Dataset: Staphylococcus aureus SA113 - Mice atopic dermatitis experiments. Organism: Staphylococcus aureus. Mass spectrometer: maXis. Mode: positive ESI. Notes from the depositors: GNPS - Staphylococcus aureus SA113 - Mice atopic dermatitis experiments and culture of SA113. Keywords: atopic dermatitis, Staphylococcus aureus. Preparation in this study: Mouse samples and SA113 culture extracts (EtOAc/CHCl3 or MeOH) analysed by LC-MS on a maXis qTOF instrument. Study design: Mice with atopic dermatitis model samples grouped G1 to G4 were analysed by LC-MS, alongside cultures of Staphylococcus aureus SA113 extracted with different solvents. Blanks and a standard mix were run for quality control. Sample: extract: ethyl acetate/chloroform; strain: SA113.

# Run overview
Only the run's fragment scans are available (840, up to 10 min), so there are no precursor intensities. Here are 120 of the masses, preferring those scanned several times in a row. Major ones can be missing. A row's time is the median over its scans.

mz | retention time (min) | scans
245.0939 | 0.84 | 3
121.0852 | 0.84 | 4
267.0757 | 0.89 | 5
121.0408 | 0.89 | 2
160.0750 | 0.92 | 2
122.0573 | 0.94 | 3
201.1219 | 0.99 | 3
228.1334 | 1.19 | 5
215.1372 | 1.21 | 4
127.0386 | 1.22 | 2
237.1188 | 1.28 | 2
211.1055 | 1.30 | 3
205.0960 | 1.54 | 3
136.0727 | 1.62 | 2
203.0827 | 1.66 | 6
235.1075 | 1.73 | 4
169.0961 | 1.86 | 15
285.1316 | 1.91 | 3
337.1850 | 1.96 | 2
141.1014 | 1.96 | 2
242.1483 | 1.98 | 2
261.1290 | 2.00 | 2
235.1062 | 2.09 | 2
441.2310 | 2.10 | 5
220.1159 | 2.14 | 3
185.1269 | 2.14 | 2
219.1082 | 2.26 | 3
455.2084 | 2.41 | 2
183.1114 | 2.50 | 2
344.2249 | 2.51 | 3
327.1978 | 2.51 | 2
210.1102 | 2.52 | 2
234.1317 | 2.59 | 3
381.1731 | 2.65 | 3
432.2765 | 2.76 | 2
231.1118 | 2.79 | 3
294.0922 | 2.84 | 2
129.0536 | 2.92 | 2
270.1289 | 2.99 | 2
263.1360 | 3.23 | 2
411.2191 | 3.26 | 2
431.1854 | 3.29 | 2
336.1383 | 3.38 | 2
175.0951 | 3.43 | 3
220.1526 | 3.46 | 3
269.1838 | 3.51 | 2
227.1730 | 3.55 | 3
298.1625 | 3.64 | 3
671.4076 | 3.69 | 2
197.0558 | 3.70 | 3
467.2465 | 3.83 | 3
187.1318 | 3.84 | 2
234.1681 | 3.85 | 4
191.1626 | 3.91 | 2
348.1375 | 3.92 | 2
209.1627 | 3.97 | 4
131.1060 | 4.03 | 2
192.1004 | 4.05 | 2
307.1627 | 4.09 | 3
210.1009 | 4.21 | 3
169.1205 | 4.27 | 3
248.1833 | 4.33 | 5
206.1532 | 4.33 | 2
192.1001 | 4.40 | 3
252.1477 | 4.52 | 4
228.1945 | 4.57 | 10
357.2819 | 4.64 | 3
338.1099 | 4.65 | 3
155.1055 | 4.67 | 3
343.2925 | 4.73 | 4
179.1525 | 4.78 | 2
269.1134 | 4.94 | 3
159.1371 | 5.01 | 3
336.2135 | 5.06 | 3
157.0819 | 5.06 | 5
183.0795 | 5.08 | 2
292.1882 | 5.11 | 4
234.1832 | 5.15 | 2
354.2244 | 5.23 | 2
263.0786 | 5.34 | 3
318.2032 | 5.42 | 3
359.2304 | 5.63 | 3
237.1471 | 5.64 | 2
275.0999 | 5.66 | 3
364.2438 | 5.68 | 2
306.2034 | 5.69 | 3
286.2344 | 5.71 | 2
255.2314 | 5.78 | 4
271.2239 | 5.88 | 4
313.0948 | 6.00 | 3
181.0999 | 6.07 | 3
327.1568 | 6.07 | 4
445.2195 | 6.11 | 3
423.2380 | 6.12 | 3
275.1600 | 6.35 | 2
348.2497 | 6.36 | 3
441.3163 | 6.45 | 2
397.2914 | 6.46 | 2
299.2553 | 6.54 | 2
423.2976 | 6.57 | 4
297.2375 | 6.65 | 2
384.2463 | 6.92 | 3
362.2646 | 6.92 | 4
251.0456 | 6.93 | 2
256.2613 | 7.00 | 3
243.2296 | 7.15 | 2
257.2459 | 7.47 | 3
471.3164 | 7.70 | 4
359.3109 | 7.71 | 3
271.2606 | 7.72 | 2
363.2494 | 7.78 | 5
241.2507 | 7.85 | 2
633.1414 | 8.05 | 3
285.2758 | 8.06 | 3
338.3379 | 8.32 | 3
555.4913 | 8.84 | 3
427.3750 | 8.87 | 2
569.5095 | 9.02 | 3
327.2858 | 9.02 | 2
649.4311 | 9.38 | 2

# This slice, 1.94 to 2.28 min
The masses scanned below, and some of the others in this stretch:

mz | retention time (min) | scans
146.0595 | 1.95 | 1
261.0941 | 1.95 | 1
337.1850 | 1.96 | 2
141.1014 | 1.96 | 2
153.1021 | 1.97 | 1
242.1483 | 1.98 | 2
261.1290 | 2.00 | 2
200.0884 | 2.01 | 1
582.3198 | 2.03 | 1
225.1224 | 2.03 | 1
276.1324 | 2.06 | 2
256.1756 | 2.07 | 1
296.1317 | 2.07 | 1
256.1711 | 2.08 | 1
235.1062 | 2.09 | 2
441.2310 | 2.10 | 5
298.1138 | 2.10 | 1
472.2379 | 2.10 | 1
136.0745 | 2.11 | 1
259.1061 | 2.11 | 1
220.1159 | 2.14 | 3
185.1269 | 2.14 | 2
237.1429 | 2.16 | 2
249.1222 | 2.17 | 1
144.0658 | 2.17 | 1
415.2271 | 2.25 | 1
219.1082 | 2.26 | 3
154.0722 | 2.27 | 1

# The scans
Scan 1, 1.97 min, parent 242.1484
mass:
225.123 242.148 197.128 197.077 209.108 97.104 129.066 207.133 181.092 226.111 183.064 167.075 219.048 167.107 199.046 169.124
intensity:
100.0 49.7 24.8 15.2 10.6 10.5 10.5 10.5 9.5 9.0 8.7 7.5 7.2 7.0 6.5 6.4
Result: [M+H]+ of C11H19N3O3; a weak lead is CC(C)CC1NC(=O)C(CCC(N)=O)NC1=O or something close to it. Confidence 0.67. Class: Carboxylic acids and derivatives. This scan alone may not settle the call.
Assigned peaks: 129.066 = C5H9N2O2+; 167.107 = C10H15O2+ (CH5N3O lost); 169.124 = C10H17O2+ (CH3N3O lost); 197.128 = C10H17N2O2+ (CH3NO lost); 225.123 = C11H17N2O3+ (NH3 lost); 242.148 = C11H20N3O3+ (precursor)

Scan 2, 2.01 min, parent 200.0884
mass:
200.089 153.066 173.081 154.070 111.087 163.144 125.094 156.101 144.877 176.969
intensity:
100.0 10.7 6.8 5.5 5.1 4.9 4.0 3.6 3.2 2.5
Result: Neutral losses: HCN to 173.081, CO2 to 156.101.

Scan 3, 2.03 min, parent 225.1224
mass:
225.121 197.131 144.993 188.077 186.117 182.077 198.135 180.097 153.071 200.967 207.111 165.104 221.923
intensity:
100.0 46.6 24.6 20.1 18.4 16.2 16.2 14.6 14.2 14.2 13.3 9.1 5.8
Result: Elutes with scan 1, and the two masses fit one molecule, C11H19N3O3, as [M+H]+ there and [M+H-NH3]+ here. Without that clue: Neutral losses: CO to 197.131, C2H4O2 to 165.104.

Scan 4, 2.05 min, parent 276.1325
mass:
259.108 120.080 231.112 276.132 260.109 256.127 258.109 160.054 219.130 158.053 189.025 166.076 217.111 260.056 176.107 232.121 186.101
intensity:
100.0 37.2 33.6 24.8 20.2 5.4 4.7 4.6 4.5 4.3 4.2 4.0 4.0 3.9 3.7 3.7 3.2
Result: Ion formula probably C14H18N3O3+. Confidence 0.54.
Assigned peaks: 120.080 = C8H10N+; 231.112 = C13H15N2O2+ (CH3NO lost); 259.108 = C14H15N2O3+ (NH3 lost); 276.132 = C14H18N3O3+ (precursor)
Candidates for C14H17N3O3 [M+H]+, with the chance of each: 0.45 Cyclo(S-Phe-S-Gln), NC(=O)CCC1NC(=O)C(Cc2ccccc2)NC1=O; 0.55 none of these

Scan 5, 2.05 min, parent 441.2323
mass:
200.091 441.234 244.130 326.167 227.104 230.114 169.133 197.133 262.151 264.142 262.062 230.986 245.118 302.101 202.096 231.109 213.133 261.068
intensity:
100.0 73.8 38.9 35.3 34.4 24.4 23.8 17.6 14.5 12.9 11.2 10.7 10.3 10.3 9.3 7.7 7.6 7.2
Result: C20H33N4O7+; most likely C20H32N4O7 as [M+H]+. No structure assigned. This scan alone may not settle the call. Confidence 0.93.
Assigned peaks: 169.133 = C9H17N2O+; 197.133 = C15H17+; 213.133 = C9H17N4O2+; 227.104 = C10H15N2O4+; 230.114 = C9H16N3O4+; 231.109 = C8H15N4O4+; 244.130 = C10H18N3O4+; 245.118 = C15H17O3+; 264.142 = C11H22NO6+; 302.101 = C11H16N3O7+; 441.234 = C20H33N4O7+ (precursor)
Candidates for C20H32N4O7 [M+H]+, with the chance of each: 0.14 CC(C)C(NC(=O)C1CCCN1)C(=O)NC(CCC(=O)O)C(=O)N1CCCC1C(=O)O (in silico); 0.86 none of these

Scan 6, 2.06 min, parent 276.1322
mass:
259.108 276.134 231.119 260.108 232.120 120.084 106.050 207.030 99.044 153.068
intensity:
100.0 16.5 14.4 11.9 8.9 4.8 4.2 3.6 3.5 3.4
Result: [M+H]+ of C14H17N3O3; a weak lead is Cyclo(S-Phe-S-Gln), NC(=O)CCC1NC(=O)C(Cc2ccccc2)NC1=O or something close to it. Confidence 0.63. Class: Carboxylic acids and derivatives.
Assigned peaks: 106.050 = C3H8NO3+; 259.108 = C14H15N2O3+ (NH3 lost); 276.134 = C14H18N3O3+ (precursor)

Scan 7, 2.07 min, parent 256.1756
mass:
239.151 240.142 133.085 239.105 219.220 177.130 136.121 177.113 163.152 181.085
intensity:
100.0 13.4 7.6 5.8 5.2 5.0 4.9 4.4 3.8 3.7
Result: Neutral losses: NH3 to 239.151.

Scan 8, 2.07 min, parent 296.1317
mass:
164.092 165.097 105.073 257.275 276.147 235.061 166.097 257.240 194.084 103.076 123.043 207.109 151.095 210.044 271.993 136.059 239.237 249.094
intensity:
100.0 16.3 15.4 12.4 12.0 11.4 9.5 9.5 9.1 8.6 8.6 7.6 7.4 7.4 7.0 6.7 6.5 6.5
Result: Neutral losses: C5H8O4 to 164.092.

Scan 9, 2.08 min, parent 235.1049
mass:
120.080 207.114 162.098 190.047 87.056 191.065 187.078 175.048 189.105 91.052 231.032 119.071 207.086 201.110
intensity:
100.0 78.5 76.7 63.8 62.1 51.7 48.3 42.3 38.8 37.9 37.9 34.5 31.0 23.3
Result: Neutral losses: CO to 207.114. Low-mass fragments fit 87.056 C3H7N2O+.

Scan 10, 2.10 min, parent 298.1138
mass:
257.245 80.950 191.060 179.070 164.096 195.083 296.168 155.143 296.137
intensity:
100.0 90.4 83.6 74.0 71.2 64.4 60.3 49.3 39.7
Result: Appears at about the same time as scan 6, and together they fit one molecule, C14H17N3O3, as [M+H]+ there and [M+Na]+ here. So this ion is probably C14H17N3NaO3+.

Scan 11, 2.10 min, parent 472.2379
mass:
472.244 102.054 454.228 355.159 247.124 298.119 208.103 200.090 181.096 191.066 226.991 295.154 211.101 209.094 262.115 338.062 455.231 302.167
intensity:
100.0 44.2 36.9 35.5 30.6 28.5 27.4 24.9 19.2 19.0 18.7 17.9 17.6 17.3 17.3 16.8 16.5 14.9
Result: Low-mass fragments fit 102.054 C4H8NO2+.

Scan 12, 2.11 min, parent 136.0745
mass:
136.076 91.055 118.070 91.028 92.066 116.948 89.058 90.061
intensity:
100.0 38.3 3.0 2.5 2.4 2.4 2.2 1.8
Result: Composition C8H10NO+; not identified further. Confidence 0.99.
Assigned peaks: 91.055 = C7H7+ (CH3NO lost); 136.076 = C8H10NO+ (precursor)

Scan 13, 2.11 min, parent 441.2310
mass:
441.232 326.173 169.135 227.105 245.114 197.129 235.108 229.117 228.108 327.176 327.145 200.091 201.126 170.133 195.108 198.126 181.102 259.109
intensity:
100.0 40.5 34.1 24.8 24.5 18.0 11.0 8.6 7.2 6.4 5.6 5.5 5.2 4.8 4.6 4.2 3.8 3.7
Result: C20H33N4O7+; most likely C20H32N4O7 as [M+H]+. No structure assigned. Confidence 0.94.
Assigned peaks: 169.135 = C9H17N2O+; 181.102 = C14H13+; 195.108 = C5H15N4O4+; 197.129 = C10H17N2O2+; 235.108 = C12H15N2O3+; 245.114 = C10H17N2O5+; 326.173 = C15H24N3O5+; 441.232 = C20H33N4O7+ (precursor)
Candidates for C20H32N4O7 [M+H]+, with the chance of each: 0.15 CC(C)C(NC(=O)C1CCCN1)C(=O)NC(CCC(=O)O)C(=O)N1CCCC1C(=O)O (in silico); 0.85 none of these

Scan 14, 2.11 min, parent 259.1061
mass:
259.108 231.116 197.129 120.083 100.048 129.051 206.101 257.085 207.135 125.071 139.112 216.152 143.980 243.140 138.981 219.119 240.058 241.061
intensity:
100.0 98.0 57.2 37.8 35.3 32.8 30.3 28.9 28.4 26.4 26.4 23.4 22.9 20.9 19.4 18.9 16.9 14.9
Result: Elutes with scan 6, and together they fit one molecule, C14H17N3O3, as [M+H]+ there and [M+H-NH3]+ here. So this ion is probably C14H15N2O3+.

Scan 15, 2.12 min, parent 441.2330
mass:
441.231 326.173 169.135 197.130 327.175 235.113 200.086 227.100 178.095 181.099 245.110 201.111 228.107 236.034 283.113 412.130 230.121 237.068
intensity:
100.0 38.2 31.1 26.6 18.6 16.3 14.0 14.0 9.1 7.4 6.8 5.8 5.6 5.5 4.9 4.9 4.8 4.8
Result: C20H33N4O7+; most likely C20H32N4O7 as [M+H]+. No structure assigned. This scan alone may not settle the call. Confidence 0.93.
Assigned peaks: 169.135 = C9H17N2O+; 181.099 = C9H13N2O2+; 197.130 = C10H17N2O2+; 227.100 = C5H15N4O6+; 228.107 = C7H18NO7+; 235.113 = C17H15O+; 245.110 = C5H17N4O7+; 326.173 = C15H24N3O5+; 441.231 = C20H33N4O7+ (precursor)
Candidates for C20H32N4O7 [M+H]+, with the chance of each: 0.14 CC(C)C(NC(=O)C1CCCN1)C(=O)NC(CCC(=O)O)C(=O)N1CCCC1C(=O)O (in silico); 0.86 none of these

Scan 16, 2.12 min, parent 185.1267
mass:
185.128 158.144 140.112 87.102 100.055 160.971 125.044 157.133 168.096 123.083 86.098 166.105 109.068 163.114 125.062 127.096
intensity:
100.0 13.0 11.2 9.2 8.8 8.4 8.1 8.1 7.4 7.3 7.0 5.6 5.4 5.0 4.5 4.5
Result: Ion formula probably C9H17N2O2+. This scan alone may not settle the call.

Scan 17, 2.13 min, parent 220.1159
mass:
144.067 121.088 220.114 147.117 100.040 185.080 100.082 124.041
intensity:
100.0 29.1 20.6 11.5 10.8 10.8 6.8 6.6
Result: C9H18NO5+; most likely C9H17NO5 as [M+H]+. No structure assigned. This scan alone may not settle the call. Confidence 0.82.
Assigned peaks: 100.040 = C4H6NO2+; 124.041 = C6H6NO2+; 144.067 = C6H10NO3+ (C3H8O2 lost); 185.080 = C9H13O4+ (H2O + NH3 lost)

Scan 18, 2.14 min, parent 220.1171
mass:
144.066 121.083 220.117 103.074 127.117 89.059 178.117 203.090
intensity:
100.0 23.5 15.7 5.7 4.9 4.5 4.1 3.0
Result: Candidate ion formulas, none certain: C9H18NO5+, score 0.64. If C9H18NO5+: assigned product ions: 144.066 C6H10NO3+, 89.059 C4H9O2+.

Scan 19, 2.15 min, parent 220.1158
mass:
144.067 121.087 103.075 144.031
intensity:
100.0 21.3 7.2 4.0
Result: C9H18NO5+; most likely C9H17NO5 as [M+H]+. No structure assigned. Confidence 0.87. Class: Carboxylic acids and derivatives.
Assigned peaks: 103.075 = C5H11O2+; 121.087 = C5H13O3+ (C4H5NO2 lost); 144.067 = C6H10NO3+ (C3H8O2 lost)

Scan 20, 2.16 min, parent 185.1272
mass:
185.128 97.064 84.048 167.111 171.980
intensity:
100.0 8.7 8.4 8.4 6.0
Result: C9H17N2O2+; most likely C9H16N2O2 as [M+H]+. No structure assigned.

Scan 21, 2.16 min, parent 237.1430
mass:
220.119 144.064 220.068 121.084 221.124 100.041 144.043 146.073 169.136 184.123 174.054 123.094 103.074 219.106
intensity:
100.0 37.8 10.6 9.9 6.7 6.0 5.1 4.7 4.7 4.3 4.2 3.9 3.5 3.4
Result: Elutes with scan 17, and the two masses fit one molecule, C9H17NO5, as [M+H]+ there and [M+NH4]+ here. So this ion is probably C9H21N2O5+.
Assigned peaks: 100.041 = C4H6NO2+; 144.064 = C6H10NO3+; 220.119 = C9H18NO5+ (NH3 lost)

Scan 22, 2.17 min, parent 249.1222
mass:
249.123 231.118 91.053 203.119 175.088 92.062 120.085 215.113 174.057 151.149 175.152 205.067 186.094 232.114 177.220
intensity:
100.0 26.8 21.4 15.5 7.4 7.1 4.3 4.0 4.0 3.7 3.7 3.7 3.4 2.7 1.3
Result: Neutral losses: CH2O2 to 203.119.

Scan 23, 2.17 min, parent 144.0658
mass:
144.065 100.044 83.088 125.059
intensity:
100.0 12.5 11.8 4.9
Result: Composition C6H10NO3+; not identified further. May be an in-source fragment.

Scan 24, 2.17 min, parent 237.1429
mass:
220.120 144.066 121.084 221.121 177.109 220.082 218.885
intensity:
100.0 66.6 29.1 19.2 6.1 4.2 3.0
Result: Elutes with scan 17, and together they fit one molecule, C9H17NO5, as [M+H]+ there and [M+NH4]+ here. So this ion is probably C9H21N2O5+.
Assigned peaks: 144.066 = C6H10NO3+; 220.120 = C9H18NO5+ (NH3 lost)

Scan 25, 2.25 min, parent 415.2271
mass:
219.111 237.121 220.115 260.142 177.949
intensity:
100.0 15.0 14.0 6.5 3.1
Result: Ion formula probably C20H32N4NaO4+. Confidence 0.80.
Assigned peaks: 237.121 = C10H18N2NaO3+

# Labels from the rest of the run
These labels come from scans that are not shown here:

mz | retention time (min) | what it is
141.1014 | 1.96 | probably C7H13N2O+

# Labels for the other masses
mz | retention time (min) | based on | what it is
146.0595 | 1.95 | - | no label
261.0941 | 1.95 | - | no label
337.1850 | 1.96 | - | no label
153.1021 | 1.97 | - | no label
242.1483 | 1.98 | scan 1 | tentatively CC(C)CC1NC(=O)C(CCC(N)=O)NC1=O or an isomer, C11H19N3O3 [M+H]+
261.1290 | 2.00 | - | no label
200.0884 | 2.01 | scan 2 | no label
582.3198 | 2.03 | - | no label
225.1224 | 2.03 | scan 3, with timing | probably [M+H-NH3]+ of the molecule that gives 242.1483 (tentatively CC(C)CC1NC(=O)C(CCC(N)=O)NC1=O or an isomer)
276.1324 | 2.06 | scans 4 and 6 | tentatively Cyclo(S-Phe-S-Gln) or an isomer, C14H17N3O3 [M+H]+
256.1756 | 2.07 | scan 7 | no label
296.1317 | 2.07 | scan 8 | no label
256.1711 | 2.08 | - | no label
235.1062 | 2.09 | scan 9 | no label
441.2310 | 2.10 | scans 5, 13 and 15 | probably C20H32N4O7 [M+H]+
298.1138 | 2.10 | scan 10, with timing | probably [M+Na]+ of the molecule that gives 276.1324 (tentatively Cyclo(S-Phe-S-Gln) or an isomer)
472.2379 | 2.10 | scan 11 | no label
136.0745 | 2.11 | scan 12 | C8H10NO+
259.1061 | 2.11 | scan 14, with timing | probably [M+H-NH3]+ of the molecule that gives 276.1324 (tentatively Cyclo(S-Phe-S-Gln) or an isomer)
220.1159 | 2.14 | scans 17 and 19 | probably C9H17NO5 [M+H]+
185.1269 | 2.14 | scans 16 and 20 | probably C9H16N2O2 [M+H]+
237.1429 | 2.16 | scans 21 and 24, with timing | probably [M+NH4]+ of the molecule that gives 220.1159 (C9H17NO5)
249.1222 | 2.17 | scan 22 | no label
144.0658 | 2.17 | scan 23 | probably C6H10NO3+
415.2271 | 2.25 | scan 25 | tentatively C20H32N4NaO4+
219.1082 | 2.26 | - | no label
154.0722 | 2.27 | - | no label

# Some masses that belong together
- At 1.98 min, 2 masses probably come from one molecule, tentatively CC(C)CC1NC(=O)C(CCC(N)=O)NC1=O or an isomer (C11H19N3O3): 242.1483 [M+H]+ and 225.1224 [M+H-NH3]+.
- At 2.06 min, 3 masses probably come from one molecule, tentatively Cyclo(S-Phe-S-Gln) or an isomer (C14H17N3O3): 276.1324 [M+H]+, 298.1138 [M+Na]+ and 259.1061 [M+H-NH3]+.
- At 2.14 min, 2 masses probably come from one molecule, C9H17NO5: 220.1159 [M+H]+ and 237.1429 [M+NH4]+.